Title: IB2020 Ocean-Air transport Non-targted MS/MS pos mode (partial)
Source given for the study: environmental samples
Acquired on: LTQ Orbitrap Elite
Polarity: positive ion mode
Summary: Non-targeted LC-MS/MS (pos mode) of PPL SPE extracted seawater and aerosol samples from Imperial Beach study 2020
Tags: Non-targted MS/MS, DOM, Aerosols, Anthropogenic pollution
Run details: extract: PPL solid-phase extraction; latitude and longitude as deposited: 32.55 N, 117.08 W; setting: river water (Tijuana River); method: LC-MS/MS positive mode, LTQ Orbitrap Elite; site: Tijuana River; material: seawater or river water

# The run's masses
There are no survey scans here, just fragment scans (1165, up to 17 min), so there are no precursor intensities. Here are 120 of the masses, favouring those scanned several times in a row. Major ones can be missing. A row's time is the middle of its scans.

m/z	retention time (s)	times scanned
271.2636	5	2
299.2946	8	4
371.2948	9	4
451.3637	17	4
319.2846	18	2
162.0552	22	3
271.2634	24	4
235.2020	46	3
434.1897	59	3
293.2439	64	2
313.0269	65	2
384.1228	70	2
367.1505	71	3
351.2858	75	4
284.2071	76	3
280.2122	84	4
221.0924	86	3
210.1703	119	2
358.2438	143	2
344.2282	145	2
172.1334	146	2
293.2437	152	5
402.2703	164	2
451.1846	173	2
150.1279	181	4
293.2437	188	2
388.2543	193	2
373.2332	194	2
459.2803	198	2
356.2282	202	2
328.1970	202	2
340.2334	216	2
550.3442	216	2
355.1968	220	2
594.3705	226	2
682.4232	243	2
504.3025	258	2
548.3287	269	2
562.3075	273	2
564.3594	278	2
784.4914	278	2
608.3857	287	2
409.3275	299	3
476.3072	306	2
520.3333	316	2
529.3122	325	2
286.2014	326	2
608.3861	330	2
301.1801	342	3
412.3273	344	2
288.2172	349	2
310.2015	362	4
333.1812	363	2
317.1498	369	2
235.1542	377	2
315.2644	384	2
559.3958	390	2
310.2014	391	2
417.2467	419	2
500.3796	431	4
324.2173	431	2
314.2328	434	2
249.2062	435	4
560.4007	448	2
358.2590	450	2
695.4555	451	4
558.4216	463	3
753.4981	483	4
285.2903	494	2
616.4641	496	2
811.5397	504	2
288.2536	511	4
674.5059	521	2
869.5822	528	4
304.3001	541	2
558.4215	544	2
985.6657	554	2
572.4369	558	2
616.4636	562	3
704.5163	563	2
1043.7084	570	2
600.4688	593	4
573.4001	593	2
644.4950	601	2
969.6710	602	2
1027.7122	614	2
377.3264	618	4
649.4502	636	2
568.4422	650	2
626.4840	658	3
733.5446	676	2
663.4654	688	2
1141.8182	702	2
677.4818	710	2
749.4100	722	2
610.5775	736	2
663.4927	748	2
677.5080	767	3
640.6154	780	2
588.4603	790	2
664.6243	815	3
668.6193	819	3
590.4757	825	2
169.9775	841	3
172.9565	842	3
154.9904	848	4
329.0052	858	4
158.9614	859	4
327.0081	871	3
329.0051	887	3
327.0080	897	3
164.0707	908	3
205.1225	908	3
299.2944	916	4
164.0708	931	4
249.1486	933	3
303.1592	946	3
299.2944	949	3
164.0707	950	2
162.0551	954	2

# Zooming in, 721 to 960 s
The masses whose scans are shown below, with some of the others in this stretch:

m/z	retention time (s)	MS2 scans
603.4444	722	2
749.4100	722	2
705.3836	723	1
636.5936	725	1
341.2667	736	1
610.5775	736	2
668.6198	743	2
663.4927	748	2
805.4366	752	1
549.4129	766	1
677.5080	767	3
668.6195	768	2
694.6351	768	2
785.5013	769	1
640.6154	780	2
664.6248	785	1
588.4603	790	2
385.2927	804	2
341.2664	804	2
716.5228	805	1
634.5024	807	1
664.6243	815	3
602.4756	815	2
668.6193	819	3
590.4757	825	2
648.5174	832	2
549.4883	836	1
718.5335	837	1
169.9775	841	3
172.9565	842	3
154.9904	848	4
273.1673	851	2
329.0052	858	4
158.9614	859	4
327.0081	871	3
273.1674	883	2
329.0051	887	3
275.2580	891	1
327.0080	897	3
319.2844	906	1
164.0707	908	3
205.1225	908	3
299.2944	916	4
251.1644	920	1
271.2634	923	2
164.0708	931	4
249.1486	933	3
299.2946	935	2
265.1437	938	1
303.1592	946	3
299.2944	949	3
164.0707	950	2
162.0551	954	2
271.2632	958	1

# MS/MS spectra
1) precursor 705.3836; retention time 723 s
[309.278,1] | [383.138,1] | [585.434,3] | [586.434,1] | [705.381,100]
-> Ion formula probably C36H58NaO12+. This scan alone may not settle the call.

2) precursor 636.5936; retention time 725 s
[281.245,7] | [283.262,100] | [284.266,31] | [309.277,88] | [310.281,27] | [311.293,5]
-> Fragments: 311.293 C20H39O2+, 309.277 C20H37O2+, 283.262 C18H35O2+. Ion C40H78NO4+, likely [M]+ of C40H78NO4; structure open. Confidence 0.87. Class: Fatty Acyls.
Candidates for C40H78NO4 [M]+, with the chance of each:
- 0.21 CCCCCCCCC=CCCCCCCCC(=O)OCC[N+](C)(C)CCOC(=O)CCCCCCCCCCCCCCC (in silico)
- 0.79 not listed

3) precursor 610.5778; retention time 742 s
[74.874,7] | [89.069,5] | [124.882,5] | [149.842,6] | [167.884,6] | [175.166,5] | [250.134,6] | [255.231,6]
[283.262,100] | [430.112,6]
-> Peaks explained: 283.262 C18H35O2+, 255.231 C16H31O2+. Tentatively bis(2-hexadecanoyloxyethyl)-dimethylazanium, CCCCCCCCCCCCCCCC(=O)OCC[N+](C)(C)CCOC(=O)CCCCCCCCCCCCCCC or a related isomer (C38H76NO4, [M]+). Confidence 0.57.

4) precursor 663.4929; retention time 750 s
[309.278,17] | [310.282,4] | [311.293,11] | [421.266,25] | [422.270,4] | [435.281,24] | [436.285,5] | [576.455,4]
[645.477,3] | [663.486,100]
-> Assigned ions: 435.281 C22H40N2NaO5+, 421.266 C21H38N2NaO5+, 309.278 C20H37O2+. Ion C36H68N2NaO7+, likely [M+Na]+ of C36H68N2O7; structure open. Confidence 0.94. Class: Carboxylic acids and derivatives.
Candidates for C36H68N2O7 [M+Na]+, with the chance of each:
- 0.16 CC(C)CCCCCCCCCCCC(=O)OC(CCCCCCCCCCC(C)C)CC(=O)NCC(=O)NC(CO)C(=O)O
- 0.05 NAGlySer 15:0/16:0, CCCCCCCCCCCCCCC(=O)OC(CCCCCCCC)CCCCCCC(=O)NCC(=O)NC(CO)C(=O)O
- 0.05 CC(C)CCCCCCCCCCCC(CC(=O)NCC(=O)NC(CO)C(=O)O)OC(=O)CCCCCCCCCCC(C)C (in silico)
- 0.05 CCCCCCCCCCCCCC(=O)OC(CCCCCCCC)CCCCCCCC(=O)NCC(=O)NC(CO)C(=O)O
- 0.04 CCCCCCCCCCCCC(=O)OC(CCCCCCCCC)CCCCCCCC(=O)NCC(=O)NC(CO)C(=O)O
- 0.65 not listed

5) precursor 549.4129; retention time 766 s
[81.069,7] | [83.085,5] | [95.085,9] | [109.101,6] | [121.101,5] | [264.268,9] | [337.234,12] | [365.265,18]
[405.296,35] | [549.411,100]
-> Assigned product ions: 405.296 C23H42NaO4+, 365.265 C20H38NaO4+, 337.234 C18H34NaO4+, 95.085 C7H11+. Ion C31H58NaO6+, likely [M+Na]+ of C31H58O6; structure open. Confidence 0.77.

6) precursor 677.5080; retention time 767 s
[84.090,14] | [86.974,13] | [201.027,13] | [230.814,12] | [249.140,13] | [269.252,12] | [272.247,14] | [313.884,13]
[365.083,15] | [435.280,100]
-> Ion formula C37H70N2NaO7+; adduct and structure open. This scan alone may not settle the call.

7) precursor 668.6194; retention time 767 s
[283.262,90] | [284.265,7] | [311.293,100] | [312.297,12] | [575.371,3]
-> Ion formula probably C41H82NO5+. This scan alone may not settle the call. Confidence 0.79.

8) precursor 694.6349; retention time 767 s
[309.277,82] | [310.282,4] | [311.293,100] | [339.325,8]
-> Fragment formulas: 339.325 C22H43O2+, 311.293 C20H39O2+, 309.277 C20H37O2+. Ion formula probably C43H84NO5+.

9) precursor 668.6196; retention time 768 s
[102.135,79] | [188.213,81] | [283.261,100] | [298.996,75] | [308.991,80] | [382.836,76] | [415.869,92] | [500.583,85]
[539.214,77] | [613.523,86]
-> Ion formula probably C41H82NO5+.

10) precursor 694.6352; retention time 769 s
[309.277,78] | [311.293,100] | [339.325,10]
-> Fragment formulas: 311.293 C20H39O2+, 309.277 C20H37O2+. Ion formula probably C43H84NO5+.

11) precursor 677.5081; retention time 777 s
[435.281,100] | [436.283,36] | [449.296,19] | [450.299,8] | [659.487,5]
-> Peaks explained: 449.296 C23H42N2NaO5+, 435.281 C22H40N2NaO5+. Tentatively CC(C)CCCCCCCCCCCC(=O)OC(CCCCCCCCCCCC(C)C)CC(=O)NCC(=O)NC(CO)C(=O)O or a related isomer (C37H70N2O7, [M+Na]+). Confidence 0.51.
Candidates for C37H70N2O7 [M+Na]+, with the chance of each:
- 0.35 CC(C)CCCCCCCCCCCC(=O)OC(CCCCCCCCCCCC(C)C)CC(=O)NCC(=O)NC(CO)C(=O)O
- 0.06 NAGlySer 15:0/17:0, CCCCCCCCCCCCCCC(=O)OC(CCCCCCCC)CCCCCCCC(=O)NCC(=O)NC(CO)C(=O)O
- 0.59 not listed

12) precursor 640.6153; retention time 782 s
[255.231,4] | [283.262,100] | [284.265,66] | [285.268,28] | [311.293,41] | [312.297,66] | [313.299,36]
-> Ion formula probably C40H80NO4+. What was isolated is the M+2 isotope of that ion.

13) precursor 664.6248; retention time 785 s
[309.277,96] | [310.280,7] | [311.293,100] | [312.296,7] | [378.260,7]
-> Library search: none. Formula candidates: C42H82NO4+ 0.78. If C42H82NO4+: fragment formulas: 311.293 C20H39O2+, 309.277 C20H37O2+.

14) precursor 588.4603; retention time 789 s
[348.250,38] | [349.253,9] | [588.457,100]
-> Ion C34H63NNaO5+, likely [M+Na]+ of C34H63NO5; structure open. Confidence 0.98. Class: Carboxylic acids and derivatives.

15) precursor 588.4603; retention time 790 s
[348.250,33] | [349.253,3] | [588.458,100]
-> Ion C34H63NNaO5+, likely [M+Na]+ of C34H63NO5; structure open. Confidence 0.98. Class: Carboxylic acids and derivatives.

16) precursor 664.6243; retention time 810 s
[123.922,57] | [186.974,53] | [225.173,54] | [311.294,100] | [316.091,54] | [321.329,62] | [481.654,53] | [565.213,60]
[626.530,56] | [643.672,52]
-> Ion formula probably C42H82NO4+. This scan alone may not settle the call.

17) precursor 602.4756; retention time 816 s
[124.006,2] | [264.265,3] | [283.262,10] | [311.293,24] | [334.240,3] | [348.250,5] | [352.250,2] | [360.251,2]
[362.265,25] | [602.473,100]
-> Ion formula probably C35H65NNaO5+. This scan alone may not settle the call. Confidence 0.76.
Candidates for C35H65NO5 [M+Na]+, with the chance of each:
- 0.31 COC(=O)CNC(=O)CC(CCCCCCCCCCCC(C)C)OC(=O)CCC=CCCCCCCCC(C)C
- 0.69 not listed

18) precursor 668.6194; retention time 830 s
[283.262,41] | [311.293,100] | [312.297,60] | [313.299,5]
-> Ion formula probably C41H82NO5+.

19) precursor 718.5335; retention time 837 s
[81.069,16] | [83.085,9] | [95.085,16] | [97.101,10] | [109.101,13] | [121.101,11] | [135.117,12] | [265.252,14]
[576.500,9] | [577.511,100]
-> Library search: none. No formula scored well. Neutral losses: C2H8NO4P to 577.511. Fragments with one fitting formula: 135.117 C10H15+, 121.101 C9H13+, 109.101 C8H13+, 95.085 C7H11+, 81.069 C6H9+.

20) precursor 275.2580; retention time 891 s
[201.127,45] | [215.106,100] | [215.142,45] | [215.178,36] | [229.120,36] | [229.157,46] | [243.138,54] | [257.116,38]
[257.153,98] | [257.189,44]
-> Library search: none. No formula scored well.

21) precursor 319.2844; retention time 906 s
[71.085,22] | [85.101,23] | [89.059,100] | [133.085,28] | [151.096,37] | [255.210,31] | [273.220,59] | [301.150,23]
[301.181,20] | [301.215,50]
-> Peaks explained: 151.096 C6H15O4+, 85.101 C6H13+, 71.085 C5H11+. Likely Triethylene Glycol Monododecyl Ether, CCCCCCCCCCCCOCCOCCOCCO or a close isomer (C18H38O4, [M+H]+).

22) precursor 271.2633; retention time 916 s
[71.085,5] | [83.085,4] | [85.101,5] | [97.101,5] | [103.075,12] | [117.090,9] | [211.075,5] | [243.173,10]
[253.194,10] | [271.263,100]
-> Fragments: 117.090 C6H13O2+, 103.075 C5H11O2+, 85.101 C6H13+, 71.085 C5H11+. Ion C17H35O2+, likely [M+H]+ of C17H34O2; structure open. Confidence 0.98.
Candidates for C17H34O2 [M+H]+, with the chance of each:
- 0.13 Methyl hexadecanoate, CCCCCCCCCCCCCCCC(=O)OC
- 0.87 not listed

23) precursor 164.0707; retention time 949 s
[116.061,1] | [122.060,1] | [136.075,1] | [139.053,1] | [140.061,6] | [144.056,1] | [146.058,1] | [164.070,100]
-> Assigned product ions: 146.058 C9H8NO+, 136.075 C8H10NO+, 122.060 C7H8NO+. Ion formula probably C9H10NO2+.

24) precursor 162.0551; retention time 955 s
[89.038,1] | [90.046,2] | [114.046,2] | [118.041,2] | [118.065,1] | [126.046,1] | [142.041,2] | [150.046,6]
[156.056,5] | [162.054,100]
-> Peaks explained: 118.065 C8H8N+, 89.038 C7H5+. Ion formula C9H8NO2+; adduct and structure open.

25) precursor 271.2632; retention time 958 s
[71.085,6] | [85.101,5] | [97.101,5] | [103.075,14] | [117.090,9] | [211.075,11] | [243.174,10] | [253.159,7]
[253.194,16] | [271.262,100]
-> Ion formula C17H35O2+; adduct and structure open. This scan alone may not settle the call.

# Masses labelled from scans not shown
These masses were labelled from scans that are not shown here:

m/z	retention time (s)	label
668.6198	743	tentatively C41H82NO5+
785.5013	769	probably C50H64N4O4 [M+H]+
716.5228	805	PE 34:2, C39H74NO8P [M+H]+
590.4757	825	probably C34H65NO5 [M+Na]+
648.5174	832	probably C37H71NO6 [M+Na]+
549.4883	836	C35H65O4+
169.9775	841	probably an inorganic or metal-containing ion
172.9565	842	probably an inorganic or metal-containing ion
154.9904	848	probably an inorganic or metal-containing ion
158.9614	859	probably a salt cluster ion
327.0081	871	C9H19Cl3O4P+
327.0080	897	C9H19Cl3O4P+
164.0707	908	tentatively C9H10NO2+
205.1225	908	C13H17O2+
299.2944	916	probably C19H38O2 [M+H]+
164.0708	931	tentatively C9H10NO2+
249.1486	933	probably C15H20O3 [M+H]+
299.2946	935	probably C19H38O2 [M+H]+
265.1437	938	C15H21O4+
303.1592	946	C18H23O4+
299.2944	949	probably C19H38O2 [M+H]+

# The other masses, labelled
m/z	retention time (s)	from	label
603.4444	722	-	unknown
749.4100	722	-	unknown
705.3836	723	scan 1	tentatively C36H58NaO12+
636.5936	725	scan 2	probably C40H78NO4 [M]+
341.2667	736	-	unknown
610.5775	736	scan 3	tentatively bis(2-hexadecanoyloxyethyl)-dimethylazanium or an isomer, C38H76NO4 [M]+, usually a lab contaminant
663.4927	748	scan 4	probably C36H68N2O7 [M+Na]+
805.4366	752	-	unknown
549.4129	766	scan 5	probably C31H58O6 [M+Na]+
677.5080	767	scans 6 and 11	tentatively CC(C)CCCCCCCCCCCC(=O)OC(CCCCCCCCCCCC(C)C)CC(=O)NCC(=O)NC(CO)C(=O)O or an isomer, C37H70N2O7 [M+Na]+
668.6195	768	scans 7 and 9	tentatively C41H82NO5+
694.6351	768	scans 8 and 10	tentatively C43H84NO5+
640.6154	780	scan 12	perhaps an isotope peak of C40H80NO4+
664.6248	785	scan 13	unknown
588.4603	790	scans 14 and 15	probably C34H63NO5 [M+Na]+
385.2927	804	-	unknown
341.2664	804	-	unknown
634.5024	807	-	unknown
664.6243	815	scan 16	tentatively C42H82NO4+
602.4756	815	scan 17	tentatively C35H65NNaO5+
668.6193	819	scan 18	tentatively C41H82NO5+
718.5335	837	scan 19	unknown
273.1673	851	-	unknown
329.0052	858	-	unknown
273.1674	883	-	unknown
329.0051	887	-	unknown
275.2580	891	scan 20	unknown
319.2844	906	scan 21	likely Triethylene Glycol Monododecyl Ether or an isomer, C18H38O4 [M+H]+, usually a lab contaminant
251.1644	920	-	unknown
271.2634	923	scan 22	probably C17H34O2 [M+H]+
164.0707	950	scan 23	tentatively C9H10NO2+
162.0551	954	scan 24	probably C9H8NO2+
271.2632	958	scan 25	probably C17H35O2+